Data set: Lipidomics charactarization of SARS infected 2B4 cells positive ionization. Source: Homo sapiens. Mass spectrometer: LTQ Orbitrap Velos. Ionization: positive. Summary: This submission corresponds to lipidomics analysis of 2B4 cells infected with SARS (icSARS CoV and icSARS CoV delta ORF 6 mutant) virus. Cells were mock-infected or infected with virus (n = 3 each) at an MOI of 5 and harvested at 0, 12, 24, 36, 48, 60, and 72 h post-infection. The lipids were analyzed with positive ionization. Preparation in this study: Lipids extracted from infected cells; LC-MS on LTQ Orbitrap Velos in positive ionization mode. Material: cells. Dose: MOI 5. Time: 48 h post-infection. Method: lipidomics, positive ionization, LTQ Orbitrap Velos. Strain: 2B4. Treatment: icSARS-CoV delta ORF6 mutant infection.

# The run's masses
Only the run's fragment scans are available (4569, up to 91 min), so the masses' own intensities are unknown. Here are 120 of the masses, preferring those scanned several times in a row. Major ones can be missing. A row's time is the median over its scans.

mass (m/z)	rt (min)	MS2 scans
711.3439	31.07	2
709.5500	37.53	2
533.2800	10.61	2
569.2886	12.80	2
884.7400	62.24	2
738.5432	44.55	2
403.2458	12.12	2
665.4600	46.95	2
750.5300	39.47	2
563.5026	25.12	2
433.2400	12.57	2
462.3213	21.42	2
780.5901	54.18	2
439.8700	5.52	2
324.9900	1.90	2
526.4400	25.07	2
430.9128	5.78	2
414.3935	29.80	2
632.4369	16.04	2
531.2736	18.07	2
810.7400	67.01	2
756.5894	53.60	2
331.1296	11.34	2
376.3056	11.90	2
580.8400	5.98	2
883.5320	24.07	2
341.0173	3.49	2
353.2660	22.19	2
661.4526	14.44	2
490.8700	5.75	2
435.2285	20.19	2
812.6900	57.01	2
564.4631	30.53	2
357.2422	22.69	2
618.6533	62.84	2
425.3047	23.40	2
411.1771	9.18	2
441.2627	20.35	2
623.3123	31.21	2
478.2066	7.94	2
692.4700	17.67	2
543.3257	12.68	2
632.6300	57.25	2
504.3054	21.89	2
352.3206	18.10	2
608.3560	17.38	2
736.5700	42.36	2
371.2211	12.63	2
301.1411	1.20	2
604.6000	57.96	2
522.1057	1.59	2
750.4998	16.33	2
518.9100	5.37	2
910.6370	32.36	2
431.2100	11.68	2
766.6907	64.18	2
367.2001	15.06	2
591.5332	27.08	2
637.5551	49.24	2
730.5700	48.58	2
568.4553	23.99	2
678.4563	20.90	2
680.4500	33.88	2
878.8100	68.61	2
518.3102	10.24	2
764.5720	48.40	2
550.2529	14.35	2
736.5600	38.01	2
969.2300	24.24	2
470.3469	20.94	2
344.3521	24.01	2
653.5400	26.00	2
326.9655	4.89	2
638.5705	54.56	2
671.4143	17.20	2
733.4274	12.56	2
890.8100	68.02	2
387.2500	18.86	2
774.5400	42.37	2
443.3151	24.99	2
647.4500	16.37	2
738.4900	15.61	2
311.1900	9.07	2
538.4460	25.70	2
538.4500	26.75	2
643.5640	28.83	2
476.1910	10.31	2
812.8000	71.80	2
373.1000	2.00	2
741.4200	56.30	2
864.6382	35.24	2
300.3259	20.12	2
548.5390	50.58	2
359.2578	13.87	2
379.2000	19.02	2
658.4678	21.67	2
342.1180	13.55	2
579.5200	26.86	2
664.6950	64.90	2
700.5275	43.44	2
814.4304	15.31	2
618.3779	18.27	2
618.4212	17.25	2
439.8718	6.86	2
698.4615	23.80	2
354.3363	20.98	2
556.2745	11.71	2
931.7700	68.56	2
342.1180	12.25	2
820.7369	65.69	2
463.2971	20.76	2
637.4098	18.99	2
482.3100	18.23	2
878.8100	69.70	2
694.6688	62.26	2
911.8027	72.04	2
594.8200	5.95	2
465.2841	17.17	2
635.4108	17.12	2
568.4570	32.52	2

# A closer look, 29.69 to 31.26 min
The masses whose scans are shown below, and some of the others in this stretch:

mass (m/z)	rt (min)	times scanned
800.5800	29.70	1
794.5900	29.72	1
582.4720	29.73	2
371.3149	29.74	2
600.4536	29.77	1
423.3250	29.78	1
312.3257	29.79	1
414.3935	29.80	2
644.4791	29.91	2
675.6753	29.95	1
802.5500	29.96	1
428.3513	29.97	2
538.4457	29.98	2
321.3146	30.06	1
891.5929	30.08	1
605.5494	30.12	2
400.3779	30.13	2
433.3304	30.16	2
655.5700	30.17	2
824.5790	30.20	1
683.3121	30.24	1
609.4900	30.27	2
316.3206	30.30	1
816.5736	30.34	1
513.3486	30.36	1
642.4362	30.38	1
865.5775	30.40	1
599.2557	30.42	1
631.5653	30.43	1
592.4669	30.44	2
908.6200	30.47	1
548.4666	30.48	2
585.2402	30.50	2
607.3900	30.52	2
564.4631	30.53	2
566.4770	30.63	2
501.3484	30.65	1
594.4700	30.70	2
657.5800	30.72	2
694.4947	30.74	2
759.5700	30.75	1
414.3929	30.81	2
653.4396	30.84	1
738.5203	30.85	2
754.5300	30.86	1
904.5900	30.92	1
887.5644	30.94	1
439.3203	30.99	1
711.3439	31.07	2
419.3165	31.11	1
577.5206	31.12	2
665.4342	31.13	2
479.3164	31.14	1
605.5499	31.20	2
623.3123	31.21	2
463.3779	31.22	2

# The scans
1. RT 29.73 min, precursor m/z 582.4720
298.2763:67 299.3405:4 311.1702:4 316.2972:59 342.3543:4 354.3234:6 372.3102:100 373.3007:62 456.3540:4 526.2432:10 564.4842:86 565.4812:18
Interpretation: Tentative composition C34H64NO6+.

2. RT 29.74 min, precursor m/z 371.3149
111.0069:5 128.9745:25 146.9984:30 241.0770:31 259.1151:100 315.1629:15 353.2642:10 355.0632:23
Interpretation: Composition C22H43O4+; not identified further. This scan alone may not settle the call. Some main peaks are unassigned, so the spectrum may be mixed.

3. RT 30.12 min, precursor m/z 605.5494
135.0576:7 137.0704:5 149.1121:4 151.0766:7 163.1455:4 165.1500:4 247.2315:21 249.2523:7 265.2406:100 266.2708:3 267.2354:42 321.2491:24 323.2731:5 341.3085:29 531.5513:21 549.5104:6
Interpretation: Composition C39H73O4+; not identified further. This scan alone may not settle the call. Some main peaks are unassigned, so the spectrum may be mixed.

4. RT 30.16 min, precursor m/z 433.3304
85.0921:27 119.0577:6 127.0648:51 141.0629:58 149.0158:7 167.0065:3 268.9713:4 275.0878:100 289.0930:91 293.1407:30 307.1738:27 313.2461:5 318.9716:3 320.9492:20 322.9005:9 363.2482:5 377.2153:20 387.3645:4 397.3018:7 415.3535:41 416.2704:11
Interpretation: Tentative composition C27H45O4+. This scan alone may not settle the call. Some main peaks are unassigned, so the spectrum may be mixed.

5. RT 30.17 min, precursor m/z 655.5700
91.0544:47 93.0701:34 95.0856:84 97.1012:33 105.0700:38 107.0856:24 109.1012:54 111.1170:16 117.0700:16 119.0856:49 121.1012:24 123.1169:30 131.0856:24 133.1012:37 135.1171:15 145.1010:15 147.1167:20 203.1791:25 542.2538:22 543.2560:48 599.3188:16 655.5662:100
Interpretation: Low-mass fragments fit 147.1167 C11H15+, 145.1010 C11H13+, 135.1171 C10H15+, 133.1012 C10H13+, 131.0856 C10H11+, 123.1169 C9H15+, 121.1012 C9H13+, 119.0856 C9H11+, 117.0700 C9H9+, 111.1170 C8H15+, 109.1012 C8H13+, 107.0856 C8H11+, 105.0700 C8H9+, 97.1012 C7H13+, 95.0856 C7H11+, 93.0701 C7H9+, 91.0544 C7H7+. Possible markers: 91.0544 (benzyl or tropylium).

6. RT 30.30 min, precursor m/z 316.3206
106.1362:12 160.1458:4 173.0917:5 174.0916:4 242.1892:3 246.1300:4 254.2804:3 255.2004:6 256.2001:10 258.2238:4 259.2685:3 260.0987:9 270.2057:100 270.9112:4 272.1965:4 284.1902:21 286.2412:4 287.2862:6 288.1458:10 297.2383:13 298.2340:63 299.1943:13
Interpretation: Tentative composition C19H42NO2+. Some main peaks are unassigned, so the spectrum may be mixed.

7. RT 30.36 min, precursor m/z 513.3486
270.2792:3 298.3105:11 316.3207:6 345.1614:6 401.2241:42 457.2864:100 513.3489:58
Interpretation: Tentative composition C32H50O3P+. Estimated probability 0.72.
Ranked candidates for C32H49O3P [M+H]+: CC(C)COp1oc2c(C(C)(C)C)cc(C(C)(C)C)cc2c2cc(C(C)(C)C)cc(C(C)(C)C)c2o1, p=12% | CCCCOp1oc2c(C(C)(C)C)cc(C(C)(C)C)cc2c2cc(C(C)(C)C)cc(C(C)(C)C)c2o1 (in silico), p=8% | CC(C)COp1oc2c(CC(C)C)cc(CC(C)C)cc2c2cc(CC(C)C)cc(CC(C)C)c2o1, p=4% | other, p=76%
Assigned peaks: 513.3489 = C32H50O3P+ (precursor) | 457.2864 = C28H42O3P+ (C4H8 lost) | 401.2241 = C24H34O3P+ | 345.1614 = C20H26O3P+

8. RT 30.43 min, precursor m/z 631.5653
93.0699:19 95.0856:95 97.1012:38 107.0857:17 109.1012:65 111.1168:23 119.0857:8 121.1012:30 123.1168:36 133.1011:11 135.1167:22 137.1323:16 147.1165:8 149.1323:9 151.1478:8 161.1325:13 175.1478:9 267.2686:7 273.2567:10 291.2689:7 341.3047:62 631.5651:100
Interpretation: Likely formula C41H76O5 ([M+H-H2O]+, ion C41H75O4+). Estimated probability 0.91. Class: Glycerolipids.
Assigned peaks: 631.5651 = C41H75O4+ (precursor) | 341.3047 = C21H41O3+ | 291.2689 = C20H35O+ | 273.2567 = C20H33+ | 267.2686 = C18H35O+ | 175.1478 = C13H19+ | 161.1325 = C12H17+ | 151.1478 = C11H19+ | 149.1323 = C11H17+ | 147.1165 = C11H15+ | 137.1323 = C10H17+ | 135.1167 = C10H15+ | 133.1011 = C10H13+ | 123.1168 = C9H15+ | 121.1012 = C9H13+ | 119.0857 = C9H11+ | 111.1168 = C8H15+ | 109.1012 = C8H13+ | 107.0857 = C8H11+ | 97.1012 = C7H13+ | 95.0856 = C7H11+ | 93.0699 = C7H9+

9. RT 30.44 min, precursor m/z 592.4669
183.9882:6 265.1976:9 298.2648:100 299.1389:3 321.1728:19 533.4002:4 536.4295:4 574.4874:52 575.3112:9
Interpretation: Likely formula C32H66NO6P ([M+H]+, ion C32H67NO6P+). Estimated probability 0.91. Class: Glycerophospholipids. This scan alone may not settle the call.

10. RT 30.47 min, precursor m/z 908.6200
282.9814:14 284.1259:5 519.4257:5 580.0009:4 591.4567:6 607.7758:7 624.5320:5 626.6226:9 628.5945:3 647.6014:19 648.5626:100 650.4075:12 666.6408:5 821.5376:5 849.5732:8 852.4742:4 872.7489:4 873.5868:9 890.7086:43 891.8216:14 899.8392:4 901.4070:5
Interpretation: Tentative composition C47H91NO13P+. Estimated probability 0.58.
Assigned peaks: 873.5868 = C47H86O12P+ (H2O + NH3 lost) | 666.6408 = C42H84NO4+ | 647.6014 = C45H77NO+• | 626.6226 = C43H80NO+ | 624.5320 = C34H75NO6P+ | 519.4257 = C29H59O7+ | 284.1259 = C10H23NO6P+

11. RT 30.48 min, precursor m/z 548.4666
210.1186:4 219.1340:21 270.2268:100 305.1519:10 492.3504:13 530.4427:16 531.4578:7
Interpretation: Tentative composition C34H62NO4+. This scan alone may not settle the call. Some main peaks are unassigned, so the spectrum may be mixed.

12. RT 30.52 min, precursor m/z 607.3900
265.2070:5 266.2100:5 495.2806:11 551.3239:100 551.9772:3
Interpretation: Tentative composition C38H56O4P+. This scan alone may not settle the call.

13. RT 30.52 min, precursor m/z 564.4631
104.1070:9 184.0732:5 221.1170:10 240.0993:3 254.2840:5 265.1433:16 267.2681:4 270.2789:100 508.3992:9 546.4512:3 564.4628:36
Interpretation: Formula candidates: C34H62NO5+, score 0.90. Top candidate: [M+H]+ of C34H61NO5. Under C34H62NO5+: assigned product ions: 508.3992 C30H54NO5+, 270.2789 C17H36NO+, 265.1433 C15H21O4+, 254.2840 C17H36N+, 221.1170 C13H17O3+, 104.1070 C5H14NO+.

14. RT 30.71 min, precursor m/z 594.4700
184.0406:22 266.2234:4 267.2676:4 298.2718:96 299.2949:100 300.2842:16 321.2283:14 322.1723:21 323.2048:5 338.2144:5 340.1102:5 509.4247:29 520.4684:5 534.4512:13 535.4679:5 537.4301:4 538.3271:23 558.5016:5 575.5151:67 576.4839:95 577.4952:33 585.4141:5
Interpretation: Tentative composition C35H64NO6+. This scan alone may not settle the call.

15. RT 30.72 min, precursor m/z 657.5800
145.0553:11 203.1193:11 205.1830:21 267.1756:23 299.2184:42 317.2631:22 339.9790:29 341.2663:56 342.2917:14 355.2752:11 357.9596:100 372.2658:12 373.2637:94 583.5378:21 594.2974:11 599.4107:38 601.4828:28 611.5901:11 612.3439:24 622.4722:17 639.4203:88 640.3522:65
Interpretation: Composition C43H77O4+; not identified further. This scan alone may not settle the call. Some main peaks are unassigned, so the spectrum may be mixed.

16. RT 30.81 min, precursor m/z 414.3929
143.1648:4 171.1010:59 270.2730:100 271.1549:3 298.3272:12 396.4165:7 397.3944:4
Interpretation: Composition C25H52NO3+; not identified further. This scan alone may not settle the call. Some main peaks are unassigned, so the spectrum may be mixed.

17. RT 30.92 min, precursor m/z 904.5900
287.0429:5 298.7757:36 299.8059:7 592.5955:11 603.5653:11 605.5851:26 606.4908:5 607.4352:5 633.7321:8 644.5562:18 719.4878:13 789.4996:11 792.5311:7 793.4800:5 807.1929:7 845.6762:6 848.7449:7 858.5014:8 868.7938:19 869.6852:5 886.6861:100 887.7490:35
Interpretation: Tentative composition C47H87NO13P+. Some main peaks are unassigned, so the spectrum may be mixed.

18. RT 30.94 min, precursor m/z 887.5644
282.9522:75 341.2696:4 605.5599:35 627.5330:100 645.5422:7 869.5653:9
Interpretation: Composition C45H85NaO13P+; not identified further. This scan alone may not settle the call.

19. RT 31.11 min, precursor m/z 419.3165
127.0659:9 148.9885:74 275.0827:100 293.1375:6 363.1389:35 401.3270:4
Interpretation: Tentative composition C26H43O4+. This scan alone may not settle the call. Some main peaks are unassigned, so the spectrum may be mixed.

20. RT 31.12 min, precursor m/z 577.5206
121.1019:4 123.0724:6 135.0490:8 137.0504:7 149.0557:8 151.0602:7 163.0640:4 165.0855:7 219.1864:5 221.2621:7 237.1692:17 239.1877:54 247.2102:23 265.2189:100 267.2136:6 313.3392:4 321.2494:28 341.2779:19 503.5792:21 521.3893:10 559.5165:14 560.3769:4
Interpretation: Composition C37H69O4+; not identified further. This scan alone may not settle the call. Some main peaks are unassigned, so the spectrum may be mixed.

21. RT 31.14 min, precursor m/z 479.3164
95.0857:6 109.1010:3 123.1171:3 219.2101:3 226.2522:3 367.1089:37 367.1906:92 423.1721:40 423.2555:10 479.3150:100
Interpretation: Mass differences fit C4H8 to 423.2555. Low-mass fragments fit 95.0857 C7H11+.

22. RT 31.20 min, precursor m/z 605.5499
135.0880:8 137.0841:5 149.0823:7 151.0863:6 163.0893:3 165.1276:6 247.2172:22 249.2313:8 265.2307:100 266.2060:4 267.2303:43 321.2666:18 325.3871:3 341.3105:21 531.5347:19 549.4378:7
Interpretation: Composition C39H73O4+; not identified further. This scan alone may not settle the call.

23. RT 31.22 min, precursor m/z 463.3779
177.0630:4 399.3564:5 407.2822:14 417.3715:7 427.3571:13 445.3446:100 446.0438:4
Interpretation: Composition C29H51O4+; not identified further. This scan alone may not settle the call. Some main peaks are unassigned, so the spectrum may be mixed.

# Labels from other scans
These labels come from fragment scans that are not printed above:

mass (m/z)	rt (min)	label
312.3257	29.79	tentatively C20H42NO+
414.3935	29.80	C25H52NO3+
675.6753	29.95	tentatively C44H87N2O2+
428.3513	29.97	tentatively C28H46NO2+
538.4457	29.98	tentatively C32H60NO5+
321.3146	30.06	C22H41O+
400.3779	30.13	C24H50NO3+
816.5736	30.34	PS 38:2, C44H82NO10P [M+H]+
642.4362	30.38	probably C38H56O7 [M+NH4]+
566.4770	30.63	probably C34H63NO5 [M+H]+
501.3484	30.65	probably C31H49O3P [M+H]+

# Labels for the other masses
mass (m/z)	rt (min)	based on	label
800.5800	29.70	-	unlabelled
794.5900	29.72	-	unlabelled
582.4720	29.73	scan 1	tentatively C34H64NO6+
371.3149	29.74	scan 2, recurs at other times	probably C22H43O4+ (the spectrum may be mixed) (perhaps background, or a peak's tail)
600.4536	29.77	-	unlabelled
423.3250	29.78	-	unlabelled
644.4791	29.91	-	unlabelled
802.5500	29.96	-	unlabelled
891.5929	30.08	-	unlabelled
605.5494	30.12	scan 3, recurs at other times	probably C39H73O4+ (the spectrum may be mixed) (perhaps background, or a peak's tail)
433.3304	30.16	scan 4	tentatively C27H45O4+ (the spectrum may be mixed)
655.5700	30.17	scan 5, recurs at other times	unlabelled (perhaps background, or a peak's tail)
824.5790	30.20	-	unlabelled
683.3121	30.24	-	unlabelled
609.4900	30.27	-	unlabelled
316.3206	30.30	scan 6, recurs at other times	tentatively C19H42NO2+ (the spectrum may be mixed) (perhaps background, or a peak's tail)
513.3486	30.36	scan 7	tentatively C32H50O3P+
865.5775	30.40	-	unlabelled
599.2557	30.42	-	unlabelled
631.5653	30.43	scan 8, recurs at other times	probably C41H76O5 [M+H-H2O]+ (perhaps background, or a peak's tail)
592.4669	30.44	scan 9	probably C32H66NO6P [M+H]+
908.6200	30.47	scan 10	tentatively C47H91NO13P+
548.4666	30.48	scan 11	tentatively C34H62NO4+ (the spectrum may be mixed)
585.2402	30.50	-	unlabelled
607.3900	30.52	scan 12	tentatively C38H56O4P+
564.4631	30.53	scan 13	unlabelled
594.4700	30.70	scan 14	tentatively C35H64NO6+
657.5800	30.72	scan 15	probably C43H77O4+ (the spectrum may be mixed)
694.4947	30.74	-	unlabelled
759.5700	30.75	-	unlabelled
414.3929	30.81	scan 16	probably C25H52NO3+ (the spectrum may be mixed)
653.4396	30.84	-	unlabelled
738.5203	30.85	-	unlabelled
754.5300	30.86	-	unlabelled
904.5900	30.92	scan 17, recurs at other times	tentatively C47H87NO13P+ (the spectrum may be mixed) (perhaps background, or a peak's tail)
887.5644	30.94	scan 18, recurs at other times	probably C45H85NaO13P+ (perhaps background, or a peak's tail)
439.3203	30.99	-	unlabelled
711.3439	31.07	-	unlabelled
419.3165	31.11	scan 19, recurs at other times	tentatively C26H43O4+ (the spectrum may be mixed) (perhaps background, or a peak's tail)
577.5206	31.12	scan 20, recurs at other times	probably C37H69O4+ (the spectrum may be mixed) (perhaps background, or a peak's tail)
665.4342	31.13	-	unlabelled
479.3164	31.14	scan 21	unlabelled
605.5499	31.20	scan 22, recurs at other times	probably C39H73O4+ (perhaps background, or a peak's tail)
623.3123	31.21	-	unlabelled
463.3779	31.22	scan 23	probably C29H51O4+ (the spectrum may be mixed)